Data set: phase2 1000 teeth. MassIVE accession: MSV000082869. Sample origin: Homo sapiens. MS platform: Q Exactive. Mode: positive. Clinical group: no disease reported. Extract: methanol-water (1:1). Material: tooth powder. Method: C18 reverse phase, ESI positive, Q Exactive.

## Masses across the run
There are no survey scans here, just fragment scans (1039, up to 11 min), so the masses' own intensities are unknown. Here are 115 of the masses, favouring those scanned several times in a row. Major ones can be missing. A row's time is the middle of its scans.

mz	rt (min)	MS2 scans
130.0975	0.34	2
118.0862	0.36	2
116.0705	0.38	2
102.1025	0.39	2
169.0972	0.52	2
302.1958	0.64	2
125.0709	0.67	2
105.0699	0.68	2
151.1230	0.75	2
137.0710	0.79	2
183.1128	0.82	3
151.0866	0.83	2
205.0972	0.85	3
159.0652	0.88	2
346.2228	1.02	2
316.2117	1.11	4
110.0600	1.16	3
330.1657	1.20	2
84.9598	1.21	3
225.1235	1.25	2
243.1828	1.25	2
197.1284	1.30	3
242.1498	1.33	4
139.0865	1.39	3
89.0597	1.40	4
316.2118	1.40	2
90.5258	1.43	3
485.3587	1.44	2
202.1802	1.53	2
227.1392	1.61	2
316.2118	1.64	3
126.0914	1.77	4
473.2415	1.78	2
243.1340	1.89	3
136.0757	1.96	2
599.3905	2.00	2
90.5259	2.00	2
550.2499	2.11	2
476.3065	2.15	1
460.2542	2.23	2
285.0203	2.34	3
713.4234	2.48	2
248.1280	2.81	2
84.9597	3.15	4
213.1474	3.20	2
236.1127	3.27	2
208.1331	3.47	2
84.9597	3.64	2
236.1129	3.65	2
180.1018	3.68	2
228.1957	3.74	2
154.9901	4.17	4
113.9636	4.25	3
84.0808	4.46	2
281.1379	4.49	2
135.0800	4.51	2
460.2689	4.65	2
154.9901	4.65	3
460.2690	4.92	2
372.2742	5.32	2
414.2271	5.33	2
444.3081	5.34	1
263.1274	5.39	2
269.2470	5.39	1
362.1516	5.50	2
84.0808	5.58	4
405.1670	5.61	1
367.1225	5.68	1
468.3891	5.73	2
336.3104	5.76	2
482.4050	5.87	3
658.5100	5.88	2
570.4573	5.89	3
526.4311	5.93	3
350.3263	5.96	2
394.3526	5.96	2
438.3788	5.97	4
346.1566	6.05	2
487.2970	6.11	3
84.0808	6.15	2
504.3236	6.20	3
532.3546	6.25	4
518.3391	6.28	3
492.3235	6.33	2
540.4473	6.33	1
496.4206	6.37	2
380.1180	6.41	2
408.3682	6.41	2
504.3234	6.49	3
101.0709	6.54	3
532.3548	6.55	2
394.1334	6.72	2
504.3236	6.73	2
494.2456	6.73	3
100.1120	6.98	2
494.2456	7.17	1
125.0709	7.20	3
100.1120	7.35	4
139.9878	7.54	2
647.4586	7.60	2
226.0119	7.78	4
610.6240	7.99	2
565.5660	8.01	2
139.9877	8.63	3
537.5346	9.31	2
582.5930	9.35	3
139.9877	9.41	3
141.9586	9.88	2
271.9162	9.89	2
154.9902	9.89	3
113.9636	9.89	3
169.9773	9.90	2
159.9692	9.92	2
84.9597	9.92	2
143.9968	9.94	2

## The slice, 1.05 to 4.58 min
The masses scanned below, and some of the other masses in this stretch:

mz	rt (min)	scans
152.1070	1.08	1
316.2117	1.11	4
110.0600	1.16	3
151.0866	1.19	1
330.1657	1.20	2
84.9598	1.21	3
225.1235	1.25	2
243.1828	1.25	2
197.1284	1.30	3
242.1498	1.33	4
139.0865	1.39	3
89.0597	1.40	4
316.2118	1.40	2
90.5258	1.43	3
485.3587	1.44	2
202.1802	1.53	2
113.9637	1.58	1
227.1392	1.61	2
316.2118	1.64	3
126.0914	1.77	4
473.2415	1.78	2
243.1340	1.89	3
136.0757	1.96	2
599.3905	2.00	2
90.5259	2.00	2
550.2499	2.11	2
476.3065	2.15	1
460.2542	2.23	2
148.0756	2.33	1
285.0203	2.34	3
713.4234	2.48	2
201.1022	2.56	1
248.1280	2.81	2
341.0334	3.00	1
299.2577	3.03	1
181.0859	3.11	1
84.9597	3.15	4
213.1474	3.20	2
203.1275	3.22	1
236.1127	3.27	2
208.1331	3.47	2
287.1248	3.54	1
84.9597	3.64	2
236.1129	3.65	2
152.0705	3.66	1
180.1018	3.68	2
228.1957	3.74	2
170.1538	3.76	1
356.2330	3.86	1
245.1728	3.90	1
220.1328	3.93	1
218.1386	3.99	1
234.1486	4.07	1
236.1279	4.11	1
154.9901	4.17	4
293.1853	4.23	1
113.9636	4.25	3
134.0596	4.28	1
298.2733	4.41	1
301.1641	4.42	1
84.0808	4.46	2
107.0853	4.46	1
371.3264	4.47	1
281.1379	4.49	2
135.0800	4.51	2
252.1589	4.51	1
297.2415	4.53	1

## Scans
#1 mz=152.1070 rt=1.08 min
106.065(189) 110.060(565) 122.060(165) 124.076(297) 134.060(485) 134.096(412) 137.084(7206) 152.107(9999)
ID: Level 3: related to the [M+H]+ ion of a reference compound, CCNc1ccc(O)cc1, with +CH2 (+14.0157 Da). Ion C9H14NO+, neutral C9H13NO. Probably one more CH2 (methylated form or homolog); the site is not known. The link is tentative.
Peaks: 110.060 C6H8NO+ (C3H6 lost); 122.060 C7H8NO+ (C2H6 lost); 124.076 C7H10NO+ (C2H4 lost); 134.096 C9H12N+ (H2O lost); 137.084 C8H11NO+•; 152.107 precursor

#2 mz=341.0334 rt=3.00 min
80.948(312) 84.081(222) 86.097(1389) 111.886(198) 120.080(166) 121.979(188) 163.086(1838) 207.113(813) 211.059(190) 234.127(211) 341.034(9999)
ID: Small ions: 120.080 C8H10N+, 86.097 C5H12N+, 84.081 C5H10N+. Often a marker: 86.097 (leucine or isoleucine immonium); isomers are possible.

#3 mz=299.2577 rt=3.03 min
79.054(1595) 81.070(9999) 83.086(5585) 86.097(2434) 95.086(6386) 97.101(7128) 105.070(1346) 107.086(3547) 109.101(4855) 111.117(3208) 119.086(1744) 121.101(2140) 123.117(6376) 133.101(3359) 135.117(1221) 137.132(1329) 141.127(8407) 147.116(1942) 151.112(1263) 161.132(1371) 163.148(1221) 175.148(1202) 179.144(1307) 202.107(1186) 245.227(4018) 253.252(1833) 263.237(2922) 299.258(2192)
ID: Losses from the precursor: 2 H2O to 263.237, CH2O2 to 253.252, 3 H2O to 245.227. Small ions: 141.127 C9H17O+, 137.132 C10H17+, 123.117 C9H15+, 111.117 C8H15+, 109.101 C8H13+, 97.101 C7H13+, 95.086 C7H11+, 86.097 C5H12N+, 83.086 C6H11+, 81.070 C6H9+, 79.054 C6H7+. Often a marker: 86.097 (leucine or isoleucine immonium); isomers are possible.

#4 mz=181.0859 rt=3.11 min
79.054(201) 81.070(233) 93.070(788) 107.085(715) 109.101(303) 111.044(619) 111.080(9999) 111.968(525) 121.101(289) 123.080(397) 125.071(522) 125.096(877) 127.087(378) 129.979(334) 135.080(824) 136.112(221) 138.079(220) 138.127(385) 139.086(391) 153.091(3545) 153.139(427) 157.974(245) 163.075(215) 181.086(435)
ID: The ion is C10H13O3+.
Peaks: 93.070 C7H9+ (C3H4O3 lost); 107.085 C8H11+ (C2H2O3 lost); 111.044 C6H7O2+ (C4H6O lost); 111.080 C7H11O+ (C3H2O2 lost); 125.096 C8H13O+ (C2O2 lost); 135.080 C9H11O+ (CH2O2 lost); 153.091 C9H13O2+ (CO lost); 181.086 precursor

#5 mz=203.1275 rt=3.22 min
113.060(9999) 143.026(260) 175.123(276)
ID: The ion is C10H19O4+.
Peaks: 113.060 C6H9O2+ (C4H10O2 lost)

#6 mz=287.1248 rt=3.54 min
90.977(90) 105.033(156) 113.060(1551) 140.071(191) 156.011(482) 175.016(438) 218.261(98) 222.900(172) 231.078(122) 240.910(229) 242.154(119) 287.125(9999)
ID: Ion C15H20NaO4+, likely [M+Na]+ of C15H20O4; structure open.
Peaks: 105.033 C7H5O+; 113.060 C6H9O2+; 287.125 precursor

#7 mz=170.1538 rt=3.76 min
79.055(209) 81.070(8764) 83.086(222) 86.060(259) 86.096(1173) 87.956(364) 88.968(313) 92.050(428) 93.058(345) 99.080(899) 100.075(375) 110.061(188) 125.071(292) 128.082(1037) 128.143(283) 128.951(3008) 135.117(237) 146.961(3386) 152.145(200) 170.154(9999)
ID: The ion is C10H20NO+.
Peaks: 81.070 C6H9+ (C4H11NO lost); 86.096 C5H12N+ (C5H8O lost); 99.080 C6H11O+ (C4H9N lost); 100.075 C5H10NO+ (C5H10 lost); 170.154 precursor

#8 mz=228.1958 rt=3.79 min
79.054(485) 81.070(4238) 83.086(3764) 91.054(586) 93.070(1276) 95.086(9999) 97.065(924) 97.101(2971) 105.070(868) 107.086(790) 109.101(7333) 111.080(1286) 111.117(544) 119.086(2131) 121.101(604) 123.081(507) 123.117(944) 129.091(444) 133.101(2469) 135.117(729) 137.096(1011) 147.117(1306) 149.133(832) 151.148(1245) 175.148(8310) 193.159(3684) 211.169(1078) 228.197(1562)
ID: The ion is C13H26NO2+. Likely class: Fatty Acyls.
Peaks: 79.054 C6H7+; 81.070 C6H9+; 83.086 C6H11+; 91.054 C7H7+; 93.070 C7H9+; 95.086 C7H11+; 97.065 C6H9O+; 97.101 C7H13+; 105.070 C8H9+; 107.086 C8H11+; 109.101 C8H13+; 111.080 C7H11O+; 111.117 C8H15+; 119.086 C9H11+; 121.101 C9H13+; 123.081 C8H11O+; 123.117 C9H15+; 129.091 C7H13O2+ (C6H13N lost); 133.101 C10H13+; 135.117 C10H15+; 147.117 C11H15+; 149.133 C11H17+; 151.148 C11H19+ (C2H7NO2 lost); 175.148 C13H19+ (2 H2O + NH3 lost); 193.159 C13H21O+ (H2O + NH3 lost); 211.169 C13H23O2+ (NH3 lost); 228.197 precursor

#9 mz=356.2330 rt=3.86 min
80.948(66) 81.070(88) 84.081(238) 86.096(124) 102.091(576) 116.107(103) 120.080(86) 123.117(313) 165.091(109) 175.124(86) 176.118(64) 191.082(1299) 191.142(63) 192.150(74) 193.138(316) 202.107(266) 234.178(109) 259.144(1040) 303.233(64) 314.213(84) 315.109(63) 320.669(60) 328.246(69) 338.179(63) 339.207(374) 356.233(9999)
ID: Best ion formula, uncertain: C21H30N3O2+.
Peaks: 81.070 C6H9+; 84.081 C5H10N+; 86.096 C5H12N+; 102.091 C5H12NO+; 116.107 C6H14NO+; 120.080 C8H10N+; 123.117 C9H15+; 165.091 C10H13O2+; 175.124 C11H15N2+; 176.118 C10H14N3+; 191.082 C10H11N2O2+; 192.150 C11H18N3+; 259.144 C15H19N2O2+ (C6H11N lost); 314.213 C20H28NO2+ (CH2N2 lost); 339.207 C21H27N2O2+ (NH3 lost); 356.233 precursor

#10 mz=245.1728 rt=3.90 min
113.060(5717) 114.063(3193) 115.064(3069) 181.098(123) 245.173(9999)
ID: Best ion formula, uncertain: C16H22NO+. The selected precursor is its M+1 isotope peak.

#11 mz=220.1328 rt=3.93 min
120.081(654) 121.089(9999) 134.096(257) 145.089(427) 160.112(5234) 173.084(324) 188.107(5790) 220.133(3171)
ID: Ion C13H18NO2+, likely [M+H]+ of C13H17NO2; structure open.
Peaks: 120.081 C8H10N+; 121.089 C8H11N+•; 160.112 C11H14N+ (C2H4O2 lost); 188.107 C12H14NO+ (CH4O lost); 220.133 precursor

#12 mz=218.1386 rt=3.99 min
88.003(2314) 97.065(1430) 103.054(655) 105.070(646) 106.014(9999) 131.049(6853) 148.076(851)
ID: The ion is C10H20NO4+.
Peaks: 88.003 C2H2NO3+; 97.065 C6H9O+; 103.054 C8H7+; 105.070 C8H9+; 106.014 C2H4NO4+; 148.076 C9H10NO+

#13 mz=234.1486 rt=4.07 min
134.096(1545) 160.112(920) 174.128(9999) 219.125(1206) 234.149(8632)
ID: The ion is C14H20NO2+.
Peaks: 134.096 C9H12N+; 160.112 C11H14N+ (C3H6O2 lost); 174.128 C12H16N+ (C2H4O2 lost); 219.125 C13H17NO2+•; 234.149 precursor

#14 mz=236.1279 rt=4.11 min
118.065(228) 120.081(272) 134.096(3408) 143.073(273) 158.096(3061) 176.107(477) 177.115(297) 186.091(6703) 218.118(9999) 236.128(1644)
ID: Ion C13H18NO3+, likely [M+H]+ of C13H17NO3; structure open.
Peaks: 134.096 C9H12N+; 158.096 C11H12N+ (C2H6O3 lost); 176.107 C11H14NO+ (C2H4O2 lost); 186.091 C12H12NO+; 218.118 C13H16NO2+ (H2O lost); 236.128 precursor

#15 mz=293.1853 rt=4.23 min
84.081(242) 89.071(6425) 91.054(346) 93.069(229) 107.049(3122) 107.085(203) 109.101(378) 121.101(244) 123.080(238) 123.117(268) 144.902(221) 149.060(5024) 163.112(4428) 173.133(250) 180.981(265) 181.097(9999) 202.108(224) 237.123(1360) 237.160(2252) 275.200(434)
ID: Ion C16H25N2O3+, likely [M+H]+ of C16H24N2O3; structure open. Likely class: Benzene and substituted derivatives.
Peaks: 89.071 C3H9N2O+; 107.049 C7H7O+; 149.060 C9H9O2+; 163.112 C11H15O+; 181.097 C9H13N2O2+; 237.123 C12H17N2O3+ (C4H8 lost); 237.160 C13H21N2O2+ (C3H4O lost)
Structure candidates for C16H24N2O3 [M+H]+, most likely first: CCC(=O)NNC(=O)CCc1ccc(O)c(C(C)(C)C)c1 (in silico), p=0.19; not listed, p=0.81

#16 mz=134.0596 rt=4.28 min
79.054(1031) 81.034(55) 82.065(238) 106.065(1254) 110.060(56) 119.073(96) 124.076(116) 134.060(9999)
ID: The ion is C8H8NO+.
Peaks: 79.054 C6H7+ (C2HNO lost); 81.034 C5H5O+ (C3H3N lost); 106.065 C7H8N+ (CO lost); 134.060 precursor

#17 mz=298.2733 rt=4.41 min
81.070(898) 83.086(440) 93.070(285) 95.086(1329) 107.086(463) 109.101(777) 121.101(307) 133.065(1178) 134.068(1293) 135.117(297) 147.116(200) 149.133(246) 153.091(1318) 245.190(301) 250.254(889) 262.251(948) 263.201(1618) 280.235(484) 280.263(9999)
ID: Ion C18H36NO2+, likely [M+H]+ of C18H35NO2; structure open.
Peaks: 81.070 C6H9+; 83.086 C6H11+; 95.086 C7H11+; 107.086 C8H11+; 109.101 C8H13+; 153.091 C9H13O2+; 250.254 C17H32N+ (CH4O2 lost); 280.263 C18H34NO+ (H2O lost)

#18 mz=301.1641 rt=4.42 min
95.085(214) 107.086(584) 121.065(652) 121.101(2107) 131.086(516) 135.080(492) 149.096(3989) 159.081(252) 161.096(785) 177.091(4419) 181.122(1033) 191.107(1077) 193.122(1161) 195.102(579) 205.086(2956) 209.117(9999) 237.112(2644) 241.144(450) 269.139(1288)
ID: Ion C15H25O6+, likely [M+H]+ of C15H24O6; structure open.
Peaks: 107.086 C8H11+; 121.065 C8H9O+; 121.101 C9H13+; 131.086 C10H11+; 135.080 C9H11O+; 149.096 C10H13O+; 161.096 C11H13O+; 181.122 C11H17O2+; 191.107 C12H15O2+; 193.122 C12H17O2+; 195.102 C11H15O3+; 205.086 C12H13O3+; 209.117 C12H17O3+ (C3H8O3 lost); 237.112 C13H17O4+; 241.144 C13H21O4+ (C2H4O2 lost); 269.139 C14H21O5+ (CH4O lost)

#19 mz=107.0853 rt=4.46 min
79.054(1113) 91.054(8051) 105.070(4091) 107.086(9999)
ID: The ion is C8H11+.
Peaks: 79.054 C6H7+ (C2H4 lost); 91.054 C7H7+ (CH4 lost); 107.086 precursor

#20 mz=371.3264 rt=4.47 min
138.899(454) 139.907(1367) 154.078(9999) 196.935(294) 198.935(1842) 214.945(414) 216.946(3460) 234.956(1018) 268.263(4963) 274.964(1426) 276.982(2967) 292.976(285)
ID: The ion is C21H43N2O3+.

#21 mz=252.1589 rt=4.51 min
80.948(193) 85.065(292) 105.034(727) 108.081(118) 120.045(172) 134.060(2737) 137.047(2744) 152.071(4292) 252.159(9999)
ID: Ion C14H22NO3+, likely [M+H]+ of C14H21NO3; structure open. Likely class: Benzene and substituted derivatives.
Peaks: 85.065 C5H9O+; 105.034 C7H5O+; 120.045 C7H6NO+; 134.060 C8H8NO+; 137.047 C7H7NO2+•; 152.071 C8H10NO2+; 252.159 precursor
Structure candidates for C14H21NO3 [M+H]+, most likely first: 2-butoxyethyl 4-(methylamino)benzoate, CCCCOCCOC(=O)c1ccc(NC)cc1, p=0.45; 2-(2-methylpropoxy)ethyl 4-(methylamino)benzoate, CNc1ccc(C(=O)OCCOCC(C)C)cc1, p=0.07; 2-[(2-methylpropan-2-yl)oxy]ethyl 4-(methylamino)benzoate, CNc1ccc(C(=O)OCCOC(C)(C)C)cc1, p=0.04; not listed, p=0.44

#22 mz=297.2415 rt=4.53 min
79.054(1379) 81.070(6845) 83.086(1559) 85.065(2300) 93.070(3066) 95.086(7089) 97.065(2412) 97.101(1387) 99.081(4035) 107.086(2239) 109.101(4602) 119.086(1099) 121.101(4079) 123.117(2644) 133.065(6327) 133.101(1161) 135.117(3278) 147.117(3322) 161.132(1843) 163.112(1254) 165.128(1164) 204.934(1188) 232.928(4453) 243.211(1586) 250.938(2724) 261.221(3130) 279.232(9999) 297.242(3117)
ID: The ion is C18H33O3+.
Peaks: 79.054 C6H7+; 81.070 C6H9+; 83.086 C6H11+; 85.065 C5H9O+; 93.070 C7H9+; 95.086 C7H11+; 97.065 C6H9O+; 97.101 C7H13+; 99.081 C6H11O+; 107.086 C8H11+; 109.101 C8H13+; 119.086 C9H11+; 121.101 C9H13+; 123.117 C9H15+; 133.065 C9H9O+; 133.101 C10H13+; 135.117 C10H15+; 147.117 C11H15+; 161.132 C12H17+; 163.112 C11H15O+; 165.128 C11H17O+; 243.211 C18H27+ (3 H2O lost); 261.221 C18H29O+ (2 H2O lost); 279.232 C18H31O2+ (H2O lost); 297.242 precursor

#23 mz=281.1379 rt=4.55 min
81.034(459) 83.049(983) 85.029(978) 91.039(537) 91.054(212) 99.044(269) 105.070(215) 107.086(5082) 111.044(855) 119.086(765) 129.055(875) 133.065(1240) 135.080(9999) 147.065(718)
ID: The ion is C15H21O5+.
Peaks: 81.034 C5H5O+; 83.049 C5H7O+; 85.029 C4H5O2+; 91.039 C3H7O3+; 107.086 C8H11+; 111.044 C6H7O2+; 119.086 C9H11+; 129.055 C6H9O3+; 133.065 C9H9O+; 135.080 C9H11O+; 147.065 C6H11O4+

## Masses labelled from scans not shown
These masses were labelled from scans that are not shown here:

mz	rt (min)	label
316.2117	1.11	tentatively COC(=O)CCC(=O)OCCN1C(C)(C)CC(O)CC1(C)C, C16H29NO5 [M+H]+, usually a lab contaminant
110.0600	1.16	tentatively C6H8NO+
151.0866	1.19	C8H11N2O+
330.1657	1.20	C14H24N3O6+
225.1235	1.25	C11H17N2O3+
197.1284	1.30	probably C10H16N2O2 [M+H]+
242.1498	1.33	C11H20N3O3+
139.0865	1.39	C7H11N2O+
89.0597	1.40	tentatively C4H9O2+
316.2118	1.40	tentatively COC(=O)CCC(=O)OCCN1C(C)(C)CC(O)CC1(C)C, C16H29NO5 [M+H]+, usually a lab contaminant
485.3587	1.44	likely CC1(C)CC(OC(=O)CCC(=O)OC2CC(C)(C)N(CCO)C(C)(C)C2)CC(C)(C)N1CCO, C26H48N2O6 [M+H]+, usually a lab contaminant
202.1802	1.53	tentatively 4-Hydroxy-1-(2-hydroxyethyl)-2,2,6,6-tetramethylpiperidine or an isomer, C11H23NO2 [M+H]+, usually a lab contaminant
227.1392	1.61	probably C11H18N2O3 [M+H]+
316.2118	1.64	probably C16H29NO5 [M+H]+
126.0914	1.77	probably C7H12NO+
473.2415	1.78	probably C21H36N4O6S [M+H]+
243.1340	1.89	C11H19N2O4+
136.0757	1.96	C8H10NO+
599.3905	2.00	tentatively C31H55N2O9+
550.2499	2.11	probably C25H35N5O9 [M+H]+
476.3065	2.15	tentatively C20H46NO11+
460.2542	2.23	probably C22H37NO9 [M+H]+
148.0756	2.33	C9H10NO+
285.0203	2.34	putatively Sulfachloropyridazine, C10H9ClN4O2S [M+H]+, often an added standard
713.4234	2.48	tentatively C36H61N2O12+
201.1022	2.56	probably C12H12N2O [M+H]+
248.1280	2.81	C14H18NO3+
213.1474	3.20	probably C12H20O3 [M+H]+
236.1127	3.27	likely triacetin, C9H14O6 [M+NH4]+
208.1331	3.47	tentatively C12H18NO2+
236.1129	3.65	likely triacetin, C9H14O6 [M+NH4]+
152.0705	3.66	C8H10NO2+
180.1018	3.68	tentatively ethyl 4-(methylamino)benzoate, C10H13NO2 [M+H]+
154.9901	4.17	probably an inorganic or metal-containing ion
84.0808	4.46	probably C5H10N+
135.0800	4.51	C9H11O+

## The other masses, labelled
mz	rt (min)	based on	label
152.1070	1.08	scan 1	probably C9H13NO [M+H]+
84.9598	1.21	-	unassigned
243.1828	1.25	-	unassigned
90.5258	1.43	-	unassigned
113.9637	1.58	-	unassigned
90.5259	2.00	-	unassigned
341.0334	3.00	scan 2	unassigned
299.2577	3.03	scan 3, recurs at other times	unassigned (perhaps background, or a peak's tail)
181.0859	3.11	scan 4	C10H13O3+
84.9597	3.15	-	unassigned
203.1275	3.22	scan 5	C10H19O4+
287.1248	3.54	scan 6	probably C15H20O4 [M+Na]+
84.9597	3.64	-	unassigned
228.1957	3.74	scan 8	C13H26NO2+
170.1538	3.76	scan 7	C10H20NO+
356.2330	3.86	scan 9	tentatively C21H30N3O2+
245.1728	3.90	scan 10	perhaps an isotope peak of C16H22NO+
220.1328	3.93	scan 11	probably C13H17NO2 [M+H]+
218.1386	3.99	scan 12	C10H20NO4+
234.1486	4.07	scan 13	C14H20NO2+
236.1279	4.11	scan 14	probably C13H17NO3 [M+H]+
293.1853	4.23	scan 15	probably C16H24N2O3 [M+H]+
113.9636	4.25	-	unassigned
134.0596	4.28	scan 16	C8H8NO+
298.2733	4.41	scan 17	probably C18H35NO2 [M+H]+
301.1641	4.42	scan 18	probably C15H24O6 [M+H]+
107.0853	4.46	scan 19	C8H11+
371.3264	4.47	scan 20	probably C21H43N2O3+
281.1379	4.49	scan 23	C15H21O5+
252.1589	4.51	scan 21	probably C14H21NO3 [M+H]+
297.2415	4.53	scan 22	C18H33O3+